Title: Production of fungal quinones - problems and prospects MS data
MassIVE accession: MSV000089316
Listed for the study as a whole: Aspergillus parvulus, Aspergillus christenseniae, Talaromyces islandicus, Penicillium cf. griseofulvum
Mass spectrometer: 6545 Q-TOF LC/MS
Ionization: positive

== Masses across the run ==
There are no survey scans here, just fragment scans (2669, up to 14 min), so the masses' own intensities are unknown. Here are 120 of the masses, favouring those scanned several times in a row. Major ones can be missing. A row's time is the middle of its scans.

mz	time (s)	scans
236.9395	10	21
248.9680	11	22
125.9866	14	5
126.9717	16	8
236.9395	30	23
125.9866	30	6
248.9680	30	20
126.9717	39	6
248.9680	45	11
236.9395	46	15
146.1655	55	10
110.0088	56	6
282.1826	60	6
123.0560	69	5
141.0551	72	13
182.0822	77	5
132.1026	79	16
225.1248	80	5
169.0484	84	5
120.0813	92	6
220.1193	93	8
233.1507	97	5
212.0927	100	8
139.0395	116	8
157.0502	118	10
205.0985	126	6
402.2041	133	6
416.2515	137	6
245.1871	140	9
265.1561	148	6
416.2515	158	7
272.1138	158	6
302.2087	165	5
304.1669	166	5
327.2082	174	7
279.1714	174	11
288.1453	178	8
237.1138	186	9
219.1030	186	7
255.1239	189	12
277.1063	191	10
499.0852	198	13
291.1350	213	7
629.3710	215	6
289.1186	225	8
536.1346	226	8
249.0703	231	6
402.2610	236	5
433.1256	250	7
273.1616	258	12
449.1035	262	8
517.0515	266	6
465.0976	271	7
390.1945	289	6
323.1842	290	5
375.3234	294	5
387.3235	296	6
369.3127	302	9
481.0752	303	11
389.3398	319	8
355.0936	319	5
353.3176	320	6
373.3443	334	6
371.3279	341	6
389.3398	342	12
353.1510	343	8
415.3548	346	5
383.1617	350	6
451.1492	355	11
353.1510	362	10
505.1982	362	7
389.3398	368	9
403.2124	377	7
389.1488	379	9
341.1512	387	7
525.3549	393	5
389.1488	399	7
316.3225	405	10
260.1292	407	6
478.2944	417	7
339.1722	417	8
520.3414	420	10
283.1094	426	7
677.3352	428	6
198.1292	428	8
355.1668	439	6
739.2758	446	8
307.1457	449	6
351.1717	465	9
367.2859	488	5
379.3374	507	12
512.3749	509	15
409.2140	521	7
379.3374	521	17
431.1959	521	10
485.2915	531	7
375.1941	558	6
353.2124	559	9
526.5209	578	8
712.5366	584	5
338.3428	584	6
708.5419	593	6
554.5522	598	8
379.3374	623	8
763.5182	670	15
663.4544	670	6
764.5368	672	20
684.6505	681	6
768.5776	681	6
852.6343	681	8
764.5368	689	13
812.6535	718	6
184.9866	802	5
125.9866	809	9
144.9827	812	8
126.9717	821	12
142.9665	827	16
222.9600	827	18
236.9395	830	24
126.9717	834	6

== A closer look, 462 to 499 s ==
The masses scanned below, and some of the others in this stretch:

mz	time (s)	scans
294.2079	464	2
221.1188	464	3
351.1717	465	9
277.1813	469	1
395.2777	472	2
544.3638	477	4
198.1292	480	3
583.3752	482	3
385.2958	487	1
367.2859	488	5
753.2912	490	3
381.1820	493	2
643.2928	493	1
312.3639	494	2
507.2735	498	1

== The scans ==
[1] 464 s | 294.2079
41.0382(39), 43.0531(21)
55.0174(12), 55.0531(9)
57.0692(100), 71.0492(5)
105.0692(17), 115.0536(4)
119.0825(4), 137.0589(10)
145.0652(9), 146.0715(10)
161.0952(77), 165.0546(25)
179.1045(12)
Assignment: The ion is C17H28NO3+.
Peak formulas, by exact mass:
  165.0546 C9H9O3+
  161.0952 C11H13O+
  146.0715 C10H10O+•
  145.0652 C10H9O+
  137.0589 C8H9O2+
  115.0536 C9H7+
  105.0692 C8H9+
  71.0492 C4H7O+
  57.0692 C4H9+
  55.0531 C4H7+
  55.0174 C3H3O+
  43.0531 C3H7+
  41.0382 C3H5+

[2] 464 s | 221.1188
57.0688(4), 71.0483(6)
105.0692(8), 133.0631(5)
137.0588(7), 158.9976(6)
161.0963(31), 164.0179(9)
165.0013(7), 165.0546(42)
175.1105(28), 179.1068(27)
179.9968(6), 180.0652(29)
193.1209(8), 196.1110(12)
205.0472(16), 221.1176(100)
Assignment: C13H17O3+; most likely C13H16O3 as [M+H]+. No structure assigned.
Peak formulas, by exact mass:
  221.1176 C13H17O3+ (precursor)
  193.1209 C12H17O2+ (loss of CO)
  179.1068 C11H15O2+ (loss of C2H2O)
  175.1105 C12H15O+ (loss of CH2O2)
  165.0546 C9H9O3+ (loss of C4H8)
  161.0963 C11H13O+ (loss of C2H4O2)
  137.0588 C8H9O2+ (loss of C5H8O)
  105.0692 C8H9+
  71.0483 C4H7O+
  57.0688 C4H9+

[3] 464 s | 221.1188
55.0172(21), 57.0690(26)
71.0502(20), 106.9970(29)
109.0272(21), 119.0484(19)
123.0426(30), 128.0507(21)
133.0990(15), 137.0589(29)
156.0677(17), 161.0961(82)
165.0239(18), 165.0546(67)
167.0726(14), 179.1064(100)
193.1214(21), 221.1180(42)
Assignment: C13H17O3+; most likely C13H16O3 as [M+H]+. No structure assigned.
Peak formulas, by exact mass:
  221.1180 C13H17O3+ (precursor)
  193.1214 C12H17O2+ (loss of CO)
  179.1064 C11H15O2+ (loss of C2H2O)
  165.0546 C9H9O3+ (loss of C4H8)
  161.0961 C11H13O+ (loss of C2H4O2)
  137.0589 C8H9O2+ (loss of C5H8O)
  119.0484 C8H7O+
  109.0272 C6H5O2+
  57.0690 C4H9+
  55.0172 C3H3O+

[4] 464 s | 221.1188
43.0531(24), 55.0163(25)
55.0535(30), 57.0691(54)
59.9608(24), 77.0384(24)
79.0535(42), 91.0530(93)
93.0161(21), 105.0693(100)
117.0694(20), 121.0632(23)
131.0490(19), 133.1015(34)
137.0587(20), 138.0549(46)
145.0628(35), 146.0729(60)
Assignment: C13H17O3+; most likely C13H16O3 as [M+H]+. No structure assigned.
Peak formulas, by exact mass:
  146.0729 C10H10O+•
  137.0587 C8H9O2+ (loss of C5H8O)
  133.1015 C10H13+ (loss of C3H4O3)
  131.0490 C9H7O+ (loss of C4H10O2)
  117.0694 C9H9+
  105.0693 C8H9+
  91.0530 C7H7+
  79.0535 C6H7+
  77.0384 C6H5+
  57.0691 C4H9+
  55.0535 C4H7+
  43.0531 C3H7+
Ranked candidates for C13H16O3 [M+H]+:
  CC(=O)OC1CCCC2=CC(=O)C=CC21C 0.15
  C#CC1=C(C)C(=O)C(OC(C)=O)CC1(C)C 0.04
  other 0.81

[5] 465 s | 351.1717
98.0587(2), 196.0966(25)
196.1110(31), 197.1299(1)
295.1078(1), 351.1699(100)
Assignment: C21H23N2O3+; most likely C21H22N2O3 as [M+H]+. No structure assigned.
Peak formulas, by exact mass:
  351.1699 C21H23N2O3+ (precursor)
  295.1078 C17H15N2O3+ (loss of C4H8)
  196.1110 C14H14N+
  196.0966 C10H14NO3+
  98.0587 C5H8NO+

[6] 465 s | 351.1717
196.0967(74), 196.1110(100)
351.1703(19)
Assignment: C21H23N2O3+; most likely C21H22N2O3 as [M+H]+. No structure assigned.
Peak formulas, by exact mass:
  351.1703 C21H23N2O3+ (precursor)
  196.1110 C14H14N+
  196.0967 C10H14NO3+

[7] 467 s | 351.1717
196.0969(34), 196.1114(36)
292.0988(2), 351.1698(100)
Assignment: C21H23N2O3+; most likely C21H22N2O3 as [M+H]+. No structure assigned.
Peak formulas, by exact mass:
  351.1698 C21H23N2O3+ (precursor)
  196.1114 C14H14N+
  196.0969 C10H14NO3+

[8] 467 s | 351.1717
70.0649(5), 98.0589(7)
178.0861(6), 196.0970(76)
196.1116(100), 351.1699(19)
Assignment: C21H23N2O3+; most likely C21H22N2O3 as [M+H]+. No structure assigned.
Peak formulas, by exact mass:
  351.1699 C21H23N2O3+ (precursor)
  196.1116 C14H14N+
  196.0970 C10H14NO3+
  178.0861 C10H12NO2+
  98.0589 C5H8NO+
  70.0649 C4H8N+

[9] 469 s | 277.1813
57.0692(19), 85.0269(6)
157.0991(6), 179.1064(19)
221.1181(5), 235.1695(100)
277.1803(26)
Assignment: [M+H]+ of C17H24O3; a weak lead is (2,6-ditert-butyl-4-formylphenyl) acetate, CC(=O)Oc1c(C(C)(C)C)cc(C=O)cc1C(C)(C)C or something close to it.
Peak formulas, by exact mass:
  277.1803 C17H25O3+ (precursor)
  235.1695 C15H23O2+ (loss of C2H2O)
  221.1181 C13H17O3+ (loss of C4H8)
  179.1064 C11H15O2+ (loss of C6H10O)
  57.0692 C4H9+
Ranked candidates for C17H24O3 [M+H]+:
  (2,6-ditert-butyl-4-formylphenyl) acetate, CC(=O)Oc1c(C(C)(C)C)cc(C=O)cc1C(C)(C)C 0.38
  (2,4-ditert-butyl-6-formylphenyl) acetate, CC(=O)Oc1c(C=O)cc(C(C)(C)C)cc1C(C)(C)C 0.05
  (3,6-ditert-butyl-2-formylphenyl) acetate, CC(=O)Oc1c(C(C)(C)C)ccc(C(C)(C)C)c1C=O 0.03
  CC(=O)OC=C1C=C(C(C)(C)C)C(=O)C(C(C)(C)C)=C1 0.03
  other 0.51

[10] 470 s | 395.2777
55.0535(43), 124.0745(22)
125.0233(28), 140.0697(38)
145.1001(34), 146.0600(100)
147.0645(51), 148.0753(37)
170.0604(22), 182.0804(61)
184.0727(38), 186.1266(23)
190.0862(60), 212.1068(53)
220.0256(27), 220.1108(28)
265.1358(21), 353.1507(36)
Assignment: Formula candidates: C18H39N2O7+ 0.32. By mass alone: 55.0535 C4H7+.

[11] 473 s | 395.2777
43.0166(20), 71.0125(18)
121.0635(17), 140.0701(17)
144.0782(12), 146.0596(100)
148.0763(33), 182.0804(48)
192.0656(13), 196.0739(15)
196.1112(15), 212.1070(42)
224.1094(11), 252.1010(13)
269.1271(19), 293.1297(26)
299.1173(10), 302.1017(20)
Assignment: Formula candidates: C18H39N2O7+ 0.29. By mass alone: 71.0125 C3H3O2+, 43.0166 C2H3O+.

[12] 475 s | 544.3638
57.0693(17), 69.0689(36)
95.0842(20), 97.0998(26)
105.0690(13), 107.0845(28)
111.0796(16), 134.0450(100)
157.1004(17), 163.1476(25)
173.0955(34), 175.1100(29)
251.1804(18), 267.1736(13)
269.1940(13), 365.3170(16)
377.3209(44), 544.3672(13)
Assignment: Ion formula probably C32H50NO6+.
Peak formulas, by exact mass:
  544.3672 C32H50NO6+ (precursor)
  377.3209 C28H41+
  365.3170 C27H41+
  267.1736 C19H23O+
  251.1804 C19H23+
  173.0955 C12H13O+
  163.1476 C12H19+
  157.1004 C12H13+
  134.0450 C4H8NO4+
  111.0796 C7H11O+
  107.0845 C8H11+
  105.0690 C8H9+
  95.0842 C7H11+
  69.0689 C5H9+
  57.0693 C4H9+

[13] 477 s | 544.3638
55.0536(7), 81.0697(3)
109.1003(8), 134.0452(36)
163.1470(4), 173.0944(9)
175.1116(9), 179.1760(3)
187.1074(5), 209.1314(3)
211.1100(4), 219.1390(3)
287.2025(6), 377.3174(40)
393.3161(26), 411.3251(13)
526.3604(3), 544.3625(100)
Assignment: Ion formula probably C32H50NO6+.
Peak formulas, by exact mass:
  544.3625 C32H50NO6+ (precursor)
  411.3251 C28H43O2+
  393.3161 C28H41O+
  377.3174 C28H41+
  219.1390 C14H19O2+
  211.1100 C15H15O+
  209.1314 C16H17+
  175.1116 C12H15O+
  163.1470 C12H19+
  134.0452 C4H8NO4+
  109.1003 C8H13+
  81.0697 C6H9+
  55.0536 C4H7+

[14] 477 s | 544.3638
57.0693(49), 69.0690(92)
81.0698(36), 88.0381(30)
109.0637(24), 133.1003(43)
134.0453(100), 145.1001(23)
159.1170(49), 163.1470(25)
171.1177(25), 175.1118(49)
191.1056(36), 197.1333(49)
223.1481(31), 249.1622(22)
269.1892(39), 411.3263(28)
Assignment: C32H50NO6+; most likely C32H49NO6 as [M+H]+. No structure assigned. This scan alone may not settle the call.
Peak formulas, by exact mass:
  411.3263 C28H43O2+
  269.1892 C19H25O+
  249.1622 C19H21+
  223.1481 C17H19+
  197.1333 C15H17+
  191.1056 C12H15O2+
  175.1118 C12H15O+
  163.1470 C12H19+
  159.1170 C12H15+
  145.1001 C11H13+
  134.0453 C4H8NO4+
  133.1003 C10H13+
  109.0637 C7H9O+
  88.0381 C3H6NO2+
  81.0698 C6H9+
  69.0690 C5H9+
  57.0693 C4H9+

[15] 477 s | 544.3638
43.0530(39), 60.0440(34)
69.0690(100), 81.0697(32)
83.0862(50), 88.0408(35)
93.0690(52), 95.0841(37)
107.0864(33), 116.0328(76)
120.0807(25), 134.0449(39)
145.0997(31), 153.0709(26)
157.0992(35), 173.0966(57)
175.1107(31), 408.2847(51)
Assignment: C32H50NO6+; most likely C32H49NO6 as [M+H]+. No structure assigned.
Peak formulas, by exact mass:
  408.2847 C24H40O5+•
  175.1107 C12H15O+
  173.0966 C12H13O+
  145.0997 C11H13+
  134.0449 C4H8NO4+
  120.0807 C8H10N+
  107.0864 C8H11+
  93.0690 C7H9+
  83.0862 C6H11+
  81.0697 C6H9+
  69.0690 C5H9+
  60.0440 C2H6NO+
  43.0530 C3H7+

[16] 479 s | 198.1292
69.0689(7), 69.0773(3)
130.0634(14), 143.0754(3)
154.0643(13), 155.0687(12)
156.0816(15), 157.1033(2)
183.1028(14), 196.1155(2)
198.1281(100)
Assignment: C14H16N+; most likely C14H15N as [M+H]+. No structure assigned.
Peak formulas, by exact mass:
  198.1281 C14H16N+ (precursor)
  183.1028 C13H13N+•
  156.0816 C11H10N+ (loss of C3H6)
  154.0643 C11H8N+ (loss of C3H8)
  69.0689 C5H9+
Ranked candidates for C14H15N [M+H]+:
  1-(3-methylbut-3-enyl)isoquinoline, C=C(C)CCc1nccc2ccccc12 0.10
  CCCc1c(C)n2ccc3cccc1c32 0.06
  3-methyl-3-(2-methylbut-3-yn-2-yl)indole, C#CC(C)(C)C1(C)C=Nc2ccccc21 0.05
  other 0.79

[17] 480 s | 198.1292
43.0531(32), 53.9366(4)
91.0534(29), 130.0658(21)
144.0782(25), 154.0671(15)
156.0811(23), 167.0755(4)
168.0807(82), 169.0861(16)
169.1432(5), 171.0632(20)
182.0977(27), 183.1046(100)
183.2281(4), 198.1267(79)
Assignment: C14H16N+; most likely C14H15N as [M+H]+. No structure assigned.
Peak formulas, by exact mass:
  198.1267 C14H16N+ (precursor)
  183.1046 C13H13N+•
  168.0807 C12H10N+ (loss of C2H6)
  156.0811 C11H10N+ (loss of C3H6)
  130.0658 C9H8N+ (loss of C5H8)
  91.0534 C7H7+
  43.0531 C3H7+
Ranked candidates for C14H15N [M+H]+:
  3,3-dimethyl-4,9-dihydrocarbazole, CC1(C)C=Cc2[nH]c3ccccc3c2C1 0.31
  2,2-dimethyl-1,9-dihydrocarbazole, CC1(C)C=Cc2c([nH]c3ccccc23)C1 0.10
  CC1=Cc2c([nH]c3ccccc23)CC1C (in silico) 0.03
  other 0.56

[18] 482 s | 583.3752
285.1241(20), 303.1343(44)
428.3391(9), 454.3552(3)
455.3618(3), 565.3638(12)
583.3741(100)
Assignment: Formula candidates: C27H56N2O9P+ 0.45; C34H51N2O6+ 0.31; C32H52N2NaO6+ 0.10.

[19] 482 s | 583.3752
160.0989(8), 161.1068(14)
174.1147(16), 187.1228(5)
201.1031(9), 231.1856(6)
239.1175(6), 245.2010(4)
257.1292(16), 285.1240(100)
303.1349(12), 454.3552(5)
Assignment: Formula candidates: C27H56N2O9P+ 0.23; C34H51N2O6+ 0.11. By mass alone: 161.1068 C10H13N2+.

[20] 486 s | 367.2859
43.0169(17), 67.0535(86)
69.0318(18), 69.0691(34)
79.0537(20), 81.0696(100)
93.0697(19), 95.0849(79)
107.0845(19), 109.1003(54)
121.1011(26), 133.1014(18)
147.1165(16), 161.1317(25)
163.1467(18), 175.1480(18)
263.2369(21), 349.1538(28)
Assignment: C22H39O4+; most likely C22H38O4 as [M+H]+. No structure assigned.
Peak formulas, by exact mass:
  263.2369 C18H31O+
  175.1480 C13H19+
  163.1467 C12H19+
  161.1317 C12H17+
  147.1165 C11H15+
  133.1014 C10H13+
  121.1011 C9H13+
  109.1003 C8H13+
  107.0845 C8H11+
  95.0849 C7H11+
  93.0697 C7H9+
  81.0696 C6H9+
  79.0537 C6H7+
  69.0691 C5H9+
  67.0535 C5H7+
  43.0169 C2H3O+

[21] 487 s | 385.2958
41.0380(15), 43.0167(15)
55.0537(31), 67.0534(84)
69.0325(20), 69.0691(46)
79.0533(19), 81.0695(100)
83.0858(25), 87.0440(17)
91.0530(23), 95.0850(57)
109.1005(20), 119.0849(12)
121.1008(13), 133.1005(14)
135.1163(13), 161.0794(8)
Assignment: Ion formula probably C22H41O5+. This ion alone may not settle the call.
Peak formulas, by exact mass:
  161.0794 C7H13O4+
  135.1163 C10H15+
  133.1005 C10H13+
  121.1008 C9H13+
  119.0849 C9H11+
  109.1005 C8H13+
  95.0850 C7H11+
  91.0530 C7H7+
  87.0440 C4H7O2+
  83.0858 C6H11+
  81.0695 C6H9+
  79.0533 C6H7+
  69.0691 C5H9+
  69.0325 C4H5O+
  67.0534 C5H7+
  55.0537 C4H7+
  43.0167 C2H3O+
  41.0380 C3H5+

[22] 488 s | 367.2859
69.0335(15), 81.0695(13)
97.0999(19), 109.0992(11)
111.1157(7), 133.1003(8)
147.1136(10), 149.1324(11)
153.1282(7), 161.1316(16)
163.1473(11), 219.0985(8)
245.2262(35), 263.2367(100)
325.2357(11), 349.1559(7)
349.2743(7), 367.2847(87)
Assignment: The ion is C22H39O4+.
Peak formulas, by exact mass:
  367.2847 C22H39O4+ (precursor)
  349.2743 C22H37O3+ (loss of H2O)
  325.2357 C19H33O4+ (loss of C3H6)
  263.2367 C18H31O+
  245.2262 C18H29+
  163.1473 C12H19+
  161.1316 C12H17+
  149.1324 C11H17+
  133.1003 C10H13+
  111.1157 C8H15+
  97.0999 C7H13+
  81.0695 C6H9+
  69.0335 C4H5O+

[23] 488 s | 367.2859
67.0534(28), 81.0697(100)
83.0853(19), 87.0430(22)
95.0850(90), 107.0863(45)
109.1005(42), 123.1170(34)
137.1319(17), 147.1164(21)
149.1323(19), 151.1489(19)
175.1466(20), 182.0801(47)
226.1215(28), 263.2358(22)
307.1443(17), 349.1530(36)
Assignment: Ion formula probably C22H39O4+.
Peak formulas, by exact mass:
  263.2358 C18H31O+
  175.1466 C13H19+
  149.1323 C11H17+
  147.1164 C11H15+
  137.1319 C10H17+
  123.1170 C9H15+
  109.1005 C8H13+
  107.0863 C8H11+
  95.0850 C7H11+
  87.0430 C4H7O2+
  83.0853 C6H11+
  81.0697 C6H9+
  67.0534 C5H7+

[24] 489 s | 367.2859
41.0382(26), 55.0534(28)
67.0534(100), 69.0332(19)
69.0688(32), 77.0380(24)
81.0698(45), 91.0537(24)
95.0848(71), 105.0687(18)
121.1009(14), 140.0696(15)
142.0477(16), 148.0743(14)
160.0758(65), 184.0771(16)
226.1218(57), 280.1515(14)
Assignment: C22H39O4+; most likely C22H38O4 as [M+H]+. No structure assigned.
Peak formulas, by exact mass:
  121.1009 C9H13+
  105.0687 C8H9+
  95.0848 C7H11+
  91.0537 C7H7+
  81.0698 C6H9+
  77.0380 C6H5+
  69.0688 C5H9+
  69.0332 C4H5O+
  67.0534 C5H7+
  55.0534 C4H7+
  41.0382 C3H5+

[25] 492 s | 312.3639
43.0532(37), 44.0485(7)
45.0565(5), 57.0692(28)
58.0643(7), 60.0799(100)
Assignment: [M]+ of C21H46N; a weak lead is trimethyl(octadecyl)azanium, CCCCCCCCCCCCCCCCCC[N+](C)(C)C or something close to it. Likely class: Organonitrogen compounds.
Peak formulas, by exact mass:
  60.0799 C3H10N+
  58.0643 C3H8N+
  57.0692 C4H9+
  44.0485 C2H6N+
  43.0532 C3H7+

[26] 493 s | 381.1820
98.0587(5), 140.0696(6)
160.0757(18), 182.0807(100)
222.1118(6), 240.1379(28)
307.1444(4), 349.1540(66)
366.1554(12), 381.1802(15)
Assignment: C22H25N2O4+; most likely C22H24N2O4 as [M+H]+. No structure assigned.
Peak formulas, by exact mass:
  381.1802 C22H25N2O4+ (precursor)
  366.1554 C21H22N2O4+•
  349.1540 C21H21N2O3+ (loss of CH4O)
  307.1444 C19H19N2O2+ (loss of C3H6O2)
  240.1379 C16H18NO+
  222.1118 C12H16NO3+
  182.0807 C9H12NO3+
  160.0757 C10H10NO+
  140.0696 C7H10NO2+
  98.0587 C5H8NO+

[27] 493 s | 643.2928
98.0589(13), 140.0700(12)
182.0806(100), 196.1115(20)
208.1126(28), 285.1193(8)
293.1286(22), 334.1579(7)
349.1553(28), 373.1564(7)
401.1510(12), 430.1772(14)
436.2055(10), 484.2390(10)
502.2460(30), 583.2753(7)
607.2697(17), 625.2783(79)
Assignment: Formula candidates: C37H40N4NaO5+ 0.09; C30H47N2O11S+ 0.09. Precursor loses H2O to 625.2783, 2 H2O to 607.2697.

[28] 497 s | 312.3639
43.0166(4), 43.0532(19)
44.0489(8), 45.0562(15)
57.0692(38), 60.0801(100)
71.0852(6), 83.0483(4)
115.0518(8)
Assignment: [M]+ of C21H46N; a weak lead is trimethyl(octadecyl)azanium, CCCCCCCCCCCCCCCCCC[N+](C)(C)C or something close to it.
Peak formulas, by exact mass:
  71.0852 C5H11+
  60.0801 C3H10N+
  57.0692 C4H9+
  44.0489 C2H6N+
  43.0532 C3H7+

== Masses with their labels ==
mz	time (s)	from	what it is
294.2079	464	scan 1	C17H28NO3+
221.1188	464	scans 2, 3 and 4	probably C13H16O3 [M+H]+
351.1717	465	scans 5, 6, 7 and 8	probably C21H22N2O3 [M+H]+
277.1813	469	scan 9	tentatively (2,6-ditert-butyl-4-formylphenyl) acetate or an isomer, C17H24O3 [M+H]+, usually a lab contaminant
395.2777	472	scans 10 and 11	not assigned
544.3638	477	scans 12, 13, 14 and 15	probably C32H49NO6 [M+H]+
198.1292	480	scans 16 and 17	probably C14H15N [M+H]+
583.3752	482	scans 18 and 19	not assigned
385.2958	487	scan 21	tentatively C22H41O5+
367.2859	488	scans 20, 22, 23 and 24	probably C22H38O4 [M+H]+
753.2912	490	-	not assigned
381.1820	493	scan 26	probably C22H24N2O4 [M+H]+
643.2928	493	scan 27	not assigned
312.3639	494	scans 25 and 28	tentatively trimethyl(octadecyl)azanium or an isomer, C21H46N [M]+, usually a lab contaminant
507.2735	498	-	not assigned